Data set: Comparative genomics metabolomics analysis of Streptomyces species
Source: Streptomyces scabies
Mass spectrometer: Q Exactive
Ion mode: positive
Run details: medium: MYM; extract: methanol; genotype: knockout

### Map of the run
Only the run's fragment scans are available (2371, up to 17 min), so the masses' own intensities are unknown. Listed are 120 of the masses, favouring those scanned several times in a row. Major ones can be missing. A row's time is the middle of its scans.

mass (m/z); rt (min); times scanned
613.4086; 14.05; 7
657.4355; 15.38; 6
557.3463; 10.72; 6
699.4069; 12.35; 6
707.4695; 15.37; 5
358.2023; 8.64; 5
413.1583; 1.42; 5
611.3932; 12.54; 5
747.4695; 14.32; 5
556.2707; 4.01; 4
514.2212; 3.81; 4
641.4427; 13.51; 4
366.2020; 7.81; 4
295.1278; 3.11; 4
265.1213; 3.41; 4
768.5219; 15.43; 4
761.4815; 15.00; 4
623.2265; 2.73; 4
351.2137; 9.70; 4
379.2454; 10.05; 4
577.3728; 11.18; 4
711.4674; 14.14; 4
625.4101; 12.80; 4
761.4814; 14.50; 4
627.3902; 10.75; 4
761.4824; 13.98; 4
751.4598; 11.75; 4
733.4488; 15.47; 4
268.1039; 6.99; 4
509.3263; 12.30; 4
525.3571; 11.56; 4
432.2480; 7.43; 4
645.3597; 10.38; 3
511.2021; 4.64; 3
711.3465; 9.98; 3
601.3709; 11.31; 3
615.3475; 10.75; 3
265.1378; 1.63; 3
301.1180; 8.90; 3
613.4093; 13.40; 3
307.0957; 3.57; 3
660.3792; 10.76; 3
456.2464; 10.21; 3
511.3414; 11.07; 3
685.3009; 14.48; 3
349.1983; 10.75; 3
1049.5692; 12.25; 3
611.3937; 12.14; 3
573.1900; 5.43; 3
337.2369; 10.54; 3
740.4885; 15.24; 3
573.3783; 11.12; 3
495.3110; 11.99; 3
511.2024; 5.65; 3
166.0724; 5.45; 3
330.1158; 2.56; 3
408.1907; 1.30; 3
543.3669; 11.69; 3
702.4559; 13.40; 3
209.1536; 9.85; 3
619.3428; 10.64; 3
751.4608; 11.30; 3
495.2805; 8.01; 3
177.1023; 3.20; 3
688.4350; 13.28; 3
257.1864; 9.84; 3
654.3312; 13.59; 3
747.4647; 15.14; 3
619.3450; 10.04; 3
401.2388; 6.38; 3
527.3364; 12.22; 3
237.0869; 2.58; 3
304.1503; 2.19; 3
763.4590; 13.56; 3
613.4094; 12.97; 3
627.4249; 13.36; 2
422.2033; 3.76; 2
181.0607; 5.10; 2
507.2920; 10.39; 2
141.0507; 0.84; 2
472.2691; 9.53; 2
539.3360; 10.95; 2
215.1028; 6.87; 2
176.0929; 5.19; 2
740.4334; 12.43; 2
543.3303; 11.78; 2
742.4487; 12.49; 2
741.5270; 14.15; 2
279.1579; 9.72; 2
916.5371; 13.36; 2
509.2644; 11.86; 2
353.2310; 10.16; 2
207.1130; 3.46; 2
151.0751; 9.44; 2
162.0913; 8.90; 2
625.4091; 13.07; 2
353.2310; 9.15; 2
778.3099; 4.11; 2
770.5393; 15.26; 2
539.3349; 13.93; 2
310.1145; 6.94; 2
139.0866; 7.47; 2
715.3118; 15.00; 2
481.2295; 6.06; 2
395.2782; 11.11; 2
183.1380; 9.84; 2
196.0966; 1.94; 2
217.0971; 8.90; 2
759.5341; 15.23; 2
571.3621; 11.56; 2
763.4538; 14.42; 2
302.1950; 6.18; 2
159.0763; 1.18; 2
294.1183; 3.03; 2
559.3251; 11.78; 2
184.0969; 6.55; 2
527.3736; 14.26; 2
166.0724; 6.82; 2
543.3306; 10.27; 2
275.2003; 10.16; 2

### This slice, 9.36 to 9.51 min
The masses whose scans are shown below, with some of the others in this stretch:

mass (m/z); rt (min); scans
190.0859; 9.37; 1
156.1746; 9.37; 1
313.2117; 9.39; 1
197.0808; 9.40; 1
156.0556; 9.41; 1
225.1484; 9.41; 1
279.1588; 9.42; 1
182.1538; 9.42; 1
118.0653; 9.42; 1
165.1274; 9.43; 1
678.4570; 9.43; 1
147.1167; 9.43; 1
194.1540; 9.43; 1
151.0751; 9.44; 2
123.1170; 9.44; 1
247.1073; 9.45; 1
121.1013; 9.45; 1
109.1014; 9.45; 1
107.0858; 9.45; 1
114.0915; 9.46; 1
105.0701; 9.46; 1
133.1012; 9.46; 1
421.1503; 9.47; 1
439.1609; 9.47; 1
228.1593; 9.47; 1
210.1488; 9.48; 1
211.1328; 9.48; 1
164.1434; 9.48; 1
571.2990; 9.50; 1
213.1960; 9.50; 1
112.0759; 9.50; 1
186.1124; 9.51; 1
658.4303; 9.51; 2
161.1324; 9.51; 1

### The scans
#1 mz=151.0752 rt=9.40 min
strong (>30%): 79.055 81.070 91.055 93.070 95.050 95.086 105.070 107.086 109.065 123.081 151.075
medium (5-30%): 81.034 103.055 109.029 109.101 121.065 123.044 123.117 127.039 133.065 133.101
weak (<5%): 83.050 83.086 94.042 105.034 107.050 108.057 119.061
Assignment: Composition C9H11O2+; not identified further. Estimated probability 1.00.
Annotated peaks: 79.055 C6H7+; 81.034 C5H5O+; 81.070 C6H9+; 91.055 C7H7+; 93.070 C7H9+; 95.050 C6H7O+; 95.086 C7H11+; 103.055 C8H7+; 105.070 C8H9+; 107.086 C8H11+; 109.029 C6H5O2+; 109.065 C7H9O+; 121.065 C8H9O+; 123.044 C7H7O2+; 123.081 C8H11O+; 133.065 C9H9O+; 151.075 C9H11O2+ (precursor)

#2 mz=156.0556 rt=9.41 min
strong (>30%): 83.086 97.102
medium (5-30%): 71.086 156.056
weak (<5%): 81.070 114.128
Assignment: Unknown.

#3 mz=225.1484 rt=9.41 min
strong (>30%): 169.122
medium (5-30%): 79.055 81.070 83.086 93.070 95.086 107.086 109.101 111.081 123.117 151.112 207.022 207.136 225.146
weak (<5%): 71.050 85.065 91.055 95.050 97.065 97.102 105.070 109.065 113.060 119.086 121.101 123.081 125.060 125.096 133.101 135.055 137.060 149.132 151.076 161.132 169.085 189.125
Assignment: Composition C13H21O3+; not identified further. Estimated probability 1.00.
Annotated peaks: 71.050 C4H7O+; 79.055 C6H7+; 81.070 C6H9+; 83.086 C6H11+; 93.070 C7H9+; 95.086 C7H11+; 105.070 C8H9+; 107.086 C8H11+; 109.065 C7H9O+; 109.101 C8H13+; 111.081 C7H11O+; 113.060 C6H9O2+; 123.117 C9H15+; 133.101 C10H13+; 151.112 C10H15O+; 169.122 C10H17O2+; 225.146 C13H21O3+ (precursor)

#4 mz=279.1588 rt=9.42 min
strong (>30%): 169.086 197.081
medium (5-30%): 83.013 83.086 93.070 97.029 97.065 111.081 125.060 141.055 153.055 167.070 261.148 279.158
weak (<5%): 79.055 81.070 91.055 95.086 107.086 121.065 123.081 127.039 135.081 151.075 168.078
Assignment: Composition C16H23O4+; not identified further. Estimated probability 0.97.
Annotated peaks: 81.070 C6H9+; 83.013 C4H3O2+; 83.086 C6H11+; 93.070 C7H9+; 95.086 C7H11+; 97.029 C5H5O2+; 97.065 C6H9O+; 111.081 C7H11O+; 123.081 C8H11O+; 125.060 C7H9O2+; 141.055 C7H9O3+; 153.055 C8H9O3+; 167.070 C9H11O3+; 169.086 C9H13O3+; 197.081 C10H13O4+; 261.148 C16H21O3+; 279.158 C16H23O4+ (precursor)

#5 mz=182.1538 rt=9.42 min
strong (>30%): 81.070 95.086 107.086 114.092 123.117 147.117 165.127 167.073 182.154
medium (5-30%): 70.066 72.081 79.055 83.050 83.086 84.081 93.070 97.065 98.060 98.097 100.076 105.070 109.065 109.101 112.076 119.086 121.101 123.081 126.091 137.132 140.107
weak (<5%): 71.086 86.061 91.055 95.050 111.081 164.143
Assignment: Composition C11H20NO+; not identified further. Estimated probability 0.99.
Annotated peaks: 70.066 C4H8N+; 71.086 C5H11+; 72.081 C4H10N+; 79.055 C6H7+; 81.070 C6H9+; 83.050 C5H7O+; 83.086 C6H11+; 84.081 C5H10N+; 91.055 C7H7+; 93.070 C7H9+; 95.050 C6H7O+; 95.086 C7H11+; 97.065 C6H9O+; 98.060 C5H8NO+; 98.097 C6H12N+; 100.076 C5H10NO+; 105.070 C8H9+; 107.086 C8H11+; 109.065 C7H9O+; 109.101 C8H13+; 112.076 C6H10NO+; 114.092 C6H12NO+; 119.086 C9H11+; 121.101 C9H13+; 123.081 C8H11O+; 123.117 C9H15+; 126.091 C7H12NO+; 137.132 C10H17+; 140.107 C8H14NO+; 147.117 C11H15+; 164.143 C11H18N+; 165.127 C11H17O+; 182.154 C11H20NO+ (precursor)

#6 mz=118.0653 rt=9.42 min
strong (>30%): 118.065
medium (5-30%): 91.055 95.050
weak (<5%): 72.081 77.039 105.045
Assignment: Composition C8H8N+; not identified further. This scan alone may not settle the call.

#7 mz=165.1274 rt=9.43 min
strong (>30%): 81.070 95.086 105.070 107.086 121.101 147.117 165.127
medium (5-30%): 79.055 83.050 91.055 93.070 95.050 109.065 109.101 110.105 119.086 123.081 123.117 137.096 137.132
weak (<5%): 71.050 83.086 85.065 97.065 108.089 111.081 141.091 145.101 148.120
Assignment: Composition C11H17O+; not identified further. Estimated probability 1.00. Likely class: Organooxygen compounds.
Annotated peaks: 71.050 C4H7O+; 79.055 C6H7+; 81.070 C6H9+; 83.050 C5H7O+; 91.055 C7H7+; 93.070 C7H9+; 95.050 C6H7O+; 95.086 C7H11+; 97.065 C6H9O+; 105.070 C8H9+; 107.086 C8H11+; 109.065 C7H9O+; 109.101 C8H13+; 119.086 C9H11+; 121.101 C9H13+; 123.081 C8H11O+; 123.117 C9H15+; 137.096 C9H13O+; 137.132 C10H17+; 147.117 C11H15+; 165.127 C11H17O+ (precursor)

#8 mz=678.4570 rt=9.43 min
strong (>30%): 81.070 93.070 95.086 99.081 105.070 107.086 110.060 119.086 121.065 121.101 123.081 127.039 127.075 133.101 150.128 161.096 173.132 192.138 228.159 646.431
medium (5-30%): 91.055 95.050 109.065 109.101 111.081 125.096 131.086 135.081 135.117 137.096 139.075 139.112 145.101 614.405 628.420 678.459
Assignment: Best ion formula, uncertain: C38H64NO9+. Estimated probability 0.74.
Annotated peaks: 81.070 C6H9+; 91.055 C7H7+; 93.070 C7H9+; 95.050 C6H7O+; 95.086 C7H11+; 99.081 C6H11O+; 105.070 C8H9+; 107.086 C8H11+; 109.065 C7H9O+; 109.101 C8H13+; 110.060 C6H8NO+; 111.081 C7H11O+; 119.086 C9H11+; 121.065 C8H9O+; 121.101 C9H13+; 123.081 C8H11O+; 125.096 C8H13O+; 127.039 C6H7O3+; 127.075 C7H11O2+; 131.086 C10H11+; 133.101 C10H13+; 135.081 C9H11O+; 135.117 C10H15+; 137.096 C9H13O+; 139.075 C8H11O2+; 139.112 C9H15O+; 145.101 C11H13+; 150.128 C10H16N+; 161.096 C11H13O+; 173.132 C13H17+; 192.138 C12H18NO+; 228.159 C12H22NO3+; 614.405 C36H56NO7+; 628.420 C37H58NO7+; 646.431 C37H60NO8+; 678.459 C38H64NO9+ (precursor)

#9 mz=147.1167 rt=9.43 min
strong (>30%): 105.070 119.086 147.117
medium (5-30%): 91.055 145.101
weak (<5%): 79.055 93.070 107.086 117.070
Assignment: Composition C11H15+; not identified further. Estimated probability 1.00.
Annotated peaks: 91.055 C7H7+; 105.070 C8H9+; 117.070 C9H9+; 119.086 C9H11+; 147.117 C11H15+ (precursor)

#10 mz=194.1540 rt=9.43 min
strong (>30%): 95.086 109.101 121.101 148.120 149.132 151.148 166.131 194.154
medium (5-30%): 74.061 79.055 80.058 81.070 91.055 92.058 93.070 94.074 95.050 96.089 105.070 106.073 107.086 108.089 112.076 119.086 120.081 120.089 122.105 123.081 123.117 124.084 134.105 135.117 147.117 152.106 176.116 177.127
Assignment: Composition C12H20NO+; not identified further. Estimated probability 0.95.
Annotated peaks: 74.061 C3H8NO+; 79.055 C6H7+; 81.070 C6H9+; 91.055 C7H7+; 93.070 C7H9+; 95.050 C6H7O+; 95.086 C7H11+; 105.070 C8H9+; 107.086 C8H11+; 109.101 C8H13+; 112.076 C6H10NO+; 119.086 C9H11+; 120.081 C8H10N+; 121.101 C9H13+; 123.081 C8H11O+; 123.117 C9H15+; 135.117 C10H15+; 147.117 C11H15+; 149.132 C11H17+; 151.148 C11H19+; 177.127 C12H17O+; 194.154 C12H20NO+ (precursor)
Candidates for C12H19NO [M+H]+, with the chance of each: 0.20 2-carene-8-acetamide, CC(=O)NCC1(C)C2C=C(C)CCC21; 0.09 4,8,8-trimethyltricyclo[5.1.0.02,4]octane-3-carboxamide, CC1(C)C2CCC3(C)C(C(N)=O)C3C21; 0.07 Bipolamide B, CCC(C)C=C(C)C=CC=CC(N)=O; 0.64 something else

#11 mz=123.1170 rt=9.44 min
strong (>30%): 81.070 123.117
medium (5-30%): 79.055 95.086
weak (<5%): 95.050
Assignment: Composition C9H15+; not identified further. Estimated probability 1.00.
Annotated peaks: 79.055 C6H7+; 81.070 C6H9+; 95.086 C7H11+; 123.117 C9H15+ (precursor)

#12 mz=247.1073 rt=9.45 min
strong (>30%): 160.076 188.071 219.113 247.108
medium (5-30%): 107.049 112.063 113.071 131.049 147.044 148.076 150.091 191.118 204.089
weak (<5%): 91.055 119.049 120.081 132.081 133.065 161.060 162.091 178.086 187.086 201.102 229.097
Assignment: Composition C13H15N2O3+; not identified further. Estimated probability 0.96.
Annotated peaks: 107.049 C7H7O+; 113.071 C5H9N2O+; 131.049 C9H7O+; 147.044 C9H7O2+; 148.076 C9H10NO+; 150.091 C9H12NO+; 160.076 C10H10NO+; 188.071 C11H10NO2+; 191.118 C11H15N2O+; 219.113 C12H15N2O2+; 247.108 C13H15N2O3+ (precursor)

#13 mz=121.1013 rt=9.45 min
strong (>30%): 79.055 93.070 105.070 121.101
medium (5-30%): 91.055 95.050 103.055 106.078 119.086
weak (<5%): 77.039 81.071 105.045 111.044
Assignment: Composition C9H13+; not identified further. Estimated probability 1.00.
Annotated peaks: 79.055 C6H7+; 91.055 C7H7+; 93.070 C7H9+; 105.070 C8H9+; 121.101 C9H13+ (precursor)

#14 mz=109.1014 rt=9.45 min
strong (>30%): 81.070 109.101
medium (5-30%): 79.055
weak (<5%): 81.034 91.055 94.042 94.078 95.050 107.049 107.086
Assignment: Composition C8H13+; not identified further. Estimated probability 1.00.
Annotated peaks: 79.055 C6H7+; 81.070 C6H9+; 109.101 C8H13+ (precursor)
Candidates for C8H14O [M+H-H2O]+, with the chance of each: 0.06 2-methylhepta-3,5-dien-2-ol, CC=CC=CC(C)(C)O; 0.05 4-methylhepta-3,5-dien-2-ol, CC=CC(C)=CC(C)O; 0.89 something else

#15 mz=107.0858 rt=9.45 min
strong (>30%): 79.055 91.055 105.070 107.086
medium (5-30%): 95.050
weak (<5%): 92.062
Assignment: Composition C8H11+; not identified further. Estimated probability 1.00.
Annotated peaks: 79.055 C6H7+; 91.055 C7H7+; 107.086 C8H11+ (precursor)
Candidates for C8H12O [M+H-H2O]+, with the chance of each: 0.07 2,5-dimethylcyclohexa-2,4-dien-1-ol, CC1=CC=C(C)C(O)C1; 0.06 1,5-dimethylcyclohexa-2,4-dien-1-ol, CC1=CC=CC(C)(O)C1; 0.05 1,4-dimethylcyclohexa-2,4-dien-1-ol, CC1=CCC(C)(O)C=C1; 0.82 something else

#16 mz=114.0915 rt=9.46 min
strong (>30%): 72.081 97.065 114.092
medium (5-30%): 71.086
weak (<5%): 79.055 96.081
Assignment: Composition C6H12NO+; not identified further. Estimated probability 1.00.
Annotated peaks: 71.086 C5H11+; 72.081 C4H10N+; 96.081 C6H10N+; 97.065 C6H9O+; 114.092 C6H12NO+ (precursor)

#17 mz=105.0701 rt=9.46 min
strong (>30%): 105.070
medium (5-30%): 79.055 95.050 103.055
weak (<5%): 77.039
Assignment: Composition C8H9+; not identified further.

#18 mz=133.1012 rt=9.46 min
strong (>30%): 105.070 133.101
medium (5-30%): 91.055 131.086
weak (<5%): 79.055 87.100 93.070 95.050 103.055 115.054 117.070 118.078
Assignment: Composition C10H13+; not identified further. Estimated probability 1.00.
Annotated peaks: 79.055 C6H7+; 91.055 C7H7+; 93.070 C7H9+; 103.055 C8H7+; 105.070 C8H9+; 133.101 C10H13+ (precursor)

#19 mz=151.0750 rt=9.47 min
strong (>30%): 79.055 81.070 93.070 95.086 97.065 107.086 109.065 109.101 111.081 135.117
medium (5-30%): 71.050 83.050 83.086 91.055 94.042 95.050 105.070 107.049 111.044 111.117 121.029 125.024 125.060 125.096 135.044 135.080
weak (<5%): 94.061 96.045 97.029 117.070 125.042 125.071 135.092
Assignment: Composition C9H11O2+; not identified further. Estimated probability 1.00.
Annotated peaks: 71.050 C4H7O+; 79.055 C6H7+; 81.070 C6H9+; 83.050 C5H7O+; 91.055 C7H7+; 93.070 C7H9+; 94.042 C6H6O+•; 95.050 C6H7O+; 95.086 C7H11+; 97.065 C6H9O+; 105.070 C8H9+; 107.049 C7H7O+; 107.086 C8H11+; 109.065 C7H9O+; 111.044 C6H7O2+; 121.029 C7H5O2+; 125.060 C7H9O2+; 135.044 C8H7O2+

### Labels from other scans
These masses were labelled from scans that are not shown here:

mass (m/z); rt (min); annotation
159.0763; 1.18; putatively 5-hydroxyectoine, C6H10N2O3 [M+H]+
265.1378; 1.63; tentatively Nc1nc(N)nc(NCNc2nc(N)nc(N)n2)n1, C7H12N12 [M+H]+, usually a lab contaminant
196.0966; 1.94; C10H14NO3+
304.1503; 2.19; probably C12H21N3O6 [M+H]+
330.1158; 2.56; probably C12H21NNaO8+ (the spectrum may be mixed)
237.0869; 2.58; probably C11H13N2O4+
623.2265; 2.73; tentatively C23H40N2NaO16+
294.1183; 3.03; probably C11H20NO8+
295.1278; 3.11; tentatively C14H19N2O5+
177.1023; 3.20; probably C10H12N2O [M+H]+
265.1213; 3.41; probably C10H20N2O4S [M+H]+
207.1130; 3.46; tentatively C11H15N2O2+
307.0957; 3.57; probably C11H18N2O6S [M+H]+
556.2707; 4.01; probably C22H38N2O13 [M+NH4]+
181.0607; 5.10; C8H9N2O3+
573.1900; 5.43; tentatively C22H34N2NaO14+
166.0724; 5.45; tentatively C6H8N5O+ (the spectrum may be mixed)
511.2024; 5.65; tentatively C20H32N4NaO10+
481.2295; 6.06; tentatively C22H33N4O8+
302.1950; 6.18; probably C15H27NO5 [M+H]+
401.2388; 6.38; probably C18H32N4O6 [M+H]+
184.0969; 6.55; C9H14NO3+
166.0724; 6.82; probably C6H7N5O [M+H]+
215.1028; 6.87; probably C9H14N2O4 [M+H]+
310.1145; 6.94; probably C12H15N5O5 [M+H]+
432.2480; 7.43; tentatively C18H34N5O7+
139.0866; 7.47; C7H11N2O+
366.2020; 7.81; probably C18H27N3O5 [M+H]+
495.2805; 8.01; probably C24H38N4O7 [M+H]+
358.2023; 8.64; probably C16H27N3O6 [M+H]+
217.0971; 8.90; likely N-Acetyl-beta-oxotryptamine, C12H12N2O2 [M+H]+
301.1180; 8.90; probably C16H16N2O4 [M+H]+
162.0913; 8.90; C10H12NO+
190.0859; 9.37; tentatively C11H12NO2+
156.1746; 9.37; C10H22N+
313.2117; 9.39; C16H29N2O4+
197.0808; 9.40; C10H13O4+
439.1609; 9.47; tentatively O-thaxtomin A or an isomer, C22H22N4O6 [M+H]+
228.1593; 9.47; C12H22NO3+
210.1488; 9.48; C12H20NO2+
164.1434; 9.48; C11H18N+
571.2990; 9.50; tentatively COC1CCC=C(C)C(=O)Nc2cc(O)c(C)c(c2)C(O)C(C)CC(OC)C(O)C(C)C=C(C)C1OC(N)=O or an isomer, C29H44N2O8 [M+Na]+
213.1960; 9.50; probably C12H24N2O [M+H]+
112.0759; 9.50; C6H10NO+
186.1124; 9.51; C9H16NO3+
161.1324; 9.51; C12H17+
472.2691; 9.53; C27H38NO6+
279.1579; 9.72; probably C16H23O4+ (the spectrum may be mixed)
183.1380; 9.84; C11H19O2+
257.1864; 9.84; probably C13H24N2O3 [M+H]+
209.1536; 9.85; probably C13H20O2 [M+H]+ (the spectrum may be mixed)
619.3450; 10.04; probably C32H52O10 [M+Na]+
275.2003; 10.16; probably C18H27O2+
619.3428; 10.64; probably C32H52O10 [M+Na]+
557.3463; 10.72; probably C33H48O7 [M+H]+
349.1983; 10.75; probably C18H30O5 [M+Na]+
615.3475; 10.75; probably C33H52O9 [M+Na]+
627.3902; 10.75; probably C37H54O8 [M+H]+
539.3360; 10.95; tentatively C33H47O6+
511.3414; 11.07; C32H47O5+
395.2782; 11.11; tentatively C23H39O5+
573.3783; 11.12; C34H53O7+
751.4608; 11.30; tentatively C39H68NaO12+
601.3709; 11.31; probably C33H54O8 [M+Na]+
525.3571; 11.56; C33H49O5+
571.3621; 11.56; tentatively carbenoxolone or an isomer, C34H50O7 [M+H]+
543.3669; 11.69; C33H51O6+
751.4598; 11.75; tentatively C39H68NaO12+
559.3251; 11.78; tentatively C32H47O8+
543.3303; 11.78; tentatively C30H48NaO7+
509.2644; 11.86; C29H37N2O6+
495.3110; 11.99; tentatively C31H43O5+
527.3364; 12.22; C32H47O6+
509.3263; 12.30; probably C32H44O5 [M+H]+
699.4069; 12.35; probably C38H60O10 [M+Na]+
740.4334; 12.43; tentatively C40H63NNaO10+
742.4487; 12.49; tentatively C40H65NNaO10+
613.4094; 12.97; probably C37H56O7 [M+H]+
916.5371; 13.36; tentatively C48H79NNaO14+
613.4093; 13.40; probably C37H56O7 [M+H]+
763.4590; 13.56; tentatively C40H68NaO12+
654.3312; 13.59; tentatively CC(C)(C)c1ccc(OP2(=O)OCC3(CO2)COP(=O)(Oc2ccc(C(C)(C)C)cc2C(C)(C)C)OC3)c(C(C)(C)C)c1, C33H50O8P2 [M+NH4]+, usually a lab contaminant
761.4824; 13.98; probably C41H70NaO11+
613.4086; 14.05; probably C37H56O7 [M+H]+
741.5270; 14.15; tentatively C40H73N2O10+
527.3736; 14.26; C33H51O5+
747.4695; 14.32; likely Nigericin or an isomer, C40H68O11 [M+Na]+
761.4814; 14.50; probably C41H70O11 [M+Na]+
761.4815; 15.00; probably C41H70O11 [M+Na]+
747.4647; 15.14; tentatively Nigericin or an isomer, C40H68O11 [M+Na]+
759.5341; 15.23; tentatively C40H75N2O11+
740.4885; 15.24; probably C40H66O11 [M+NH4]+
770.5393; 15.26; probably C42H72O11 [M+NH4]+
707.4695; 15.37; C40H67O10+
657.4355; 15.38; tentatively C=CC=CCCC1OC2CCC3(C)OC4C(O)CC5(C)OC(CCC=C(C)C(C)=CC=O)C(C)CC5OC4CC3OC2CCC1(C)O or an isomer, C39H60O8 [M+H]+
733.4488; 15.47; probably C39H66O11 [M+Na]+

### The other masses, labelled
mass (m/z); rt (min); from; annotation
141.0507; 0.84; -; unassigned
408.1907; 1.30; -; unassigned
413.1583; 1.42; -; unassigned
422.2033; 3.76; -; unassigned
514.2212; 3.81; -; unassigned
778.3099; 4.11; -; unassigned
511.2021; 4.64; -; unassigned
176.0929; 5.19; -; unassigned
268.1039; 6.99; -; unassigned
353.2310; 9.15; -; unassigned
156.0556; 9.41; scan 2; unassigned
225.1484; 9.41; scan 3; C13H21O3+
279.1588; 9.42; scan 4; C16H23O4+
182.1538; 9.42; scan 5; C11H20NO+
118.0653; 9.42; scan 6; probably C8H8N+
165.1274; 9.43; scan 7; C11H17O+
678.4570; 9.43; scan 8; tentatively C38H64NO9+
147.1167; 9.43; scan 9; C11H15+
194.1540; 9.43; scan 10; C12H20NO+
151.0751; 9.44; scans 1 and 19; C9H11O2+
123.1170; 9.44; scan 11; C9H15+
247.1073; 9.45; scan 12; C13H15N2O3+
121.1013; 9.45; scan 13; C9H13+
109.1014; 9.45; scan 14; C8H13+
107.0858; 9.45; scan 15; C8H11+
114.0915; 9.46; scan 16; C6H12NO+
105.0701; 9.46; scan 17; probably C8H9+
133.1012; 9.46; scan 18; C10H13+
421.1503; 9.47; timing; probably [M+H-H2O]+ of the molecule that gives 439.1609 (tentatively O-thaxtomin A or an isomer)
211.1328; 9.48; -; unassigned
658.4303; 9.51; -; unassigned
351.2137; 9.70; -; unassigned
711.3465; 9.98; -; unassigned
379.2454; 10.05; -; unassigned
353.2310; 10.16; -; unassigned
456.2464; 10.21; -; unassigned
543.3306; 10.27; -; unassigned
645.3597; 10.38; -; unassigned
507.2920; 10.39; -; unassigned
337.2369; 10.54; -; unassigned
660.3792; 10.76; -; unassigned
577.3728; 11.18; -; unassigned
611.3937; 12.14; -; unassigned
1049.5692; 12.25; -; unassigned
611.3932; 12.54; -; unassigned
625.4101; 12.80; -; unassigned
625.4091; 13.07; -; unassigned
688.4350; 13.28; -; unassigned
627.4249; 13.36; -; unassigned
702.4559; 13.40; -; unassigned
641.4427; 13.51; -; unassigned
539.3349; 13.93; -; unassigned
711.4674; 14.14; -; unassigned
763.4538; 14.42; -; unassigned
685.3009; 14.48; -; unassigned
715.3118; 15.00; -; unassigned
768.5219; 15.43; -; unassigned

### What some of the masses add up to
- At 9.47 min, 2 masses probably come from one molecule, tentatively O-thaxtomin A or an isomer (C22H22N4O6): 439.1609 [M+H]+ and 421.1503 [M+H-H2O]+.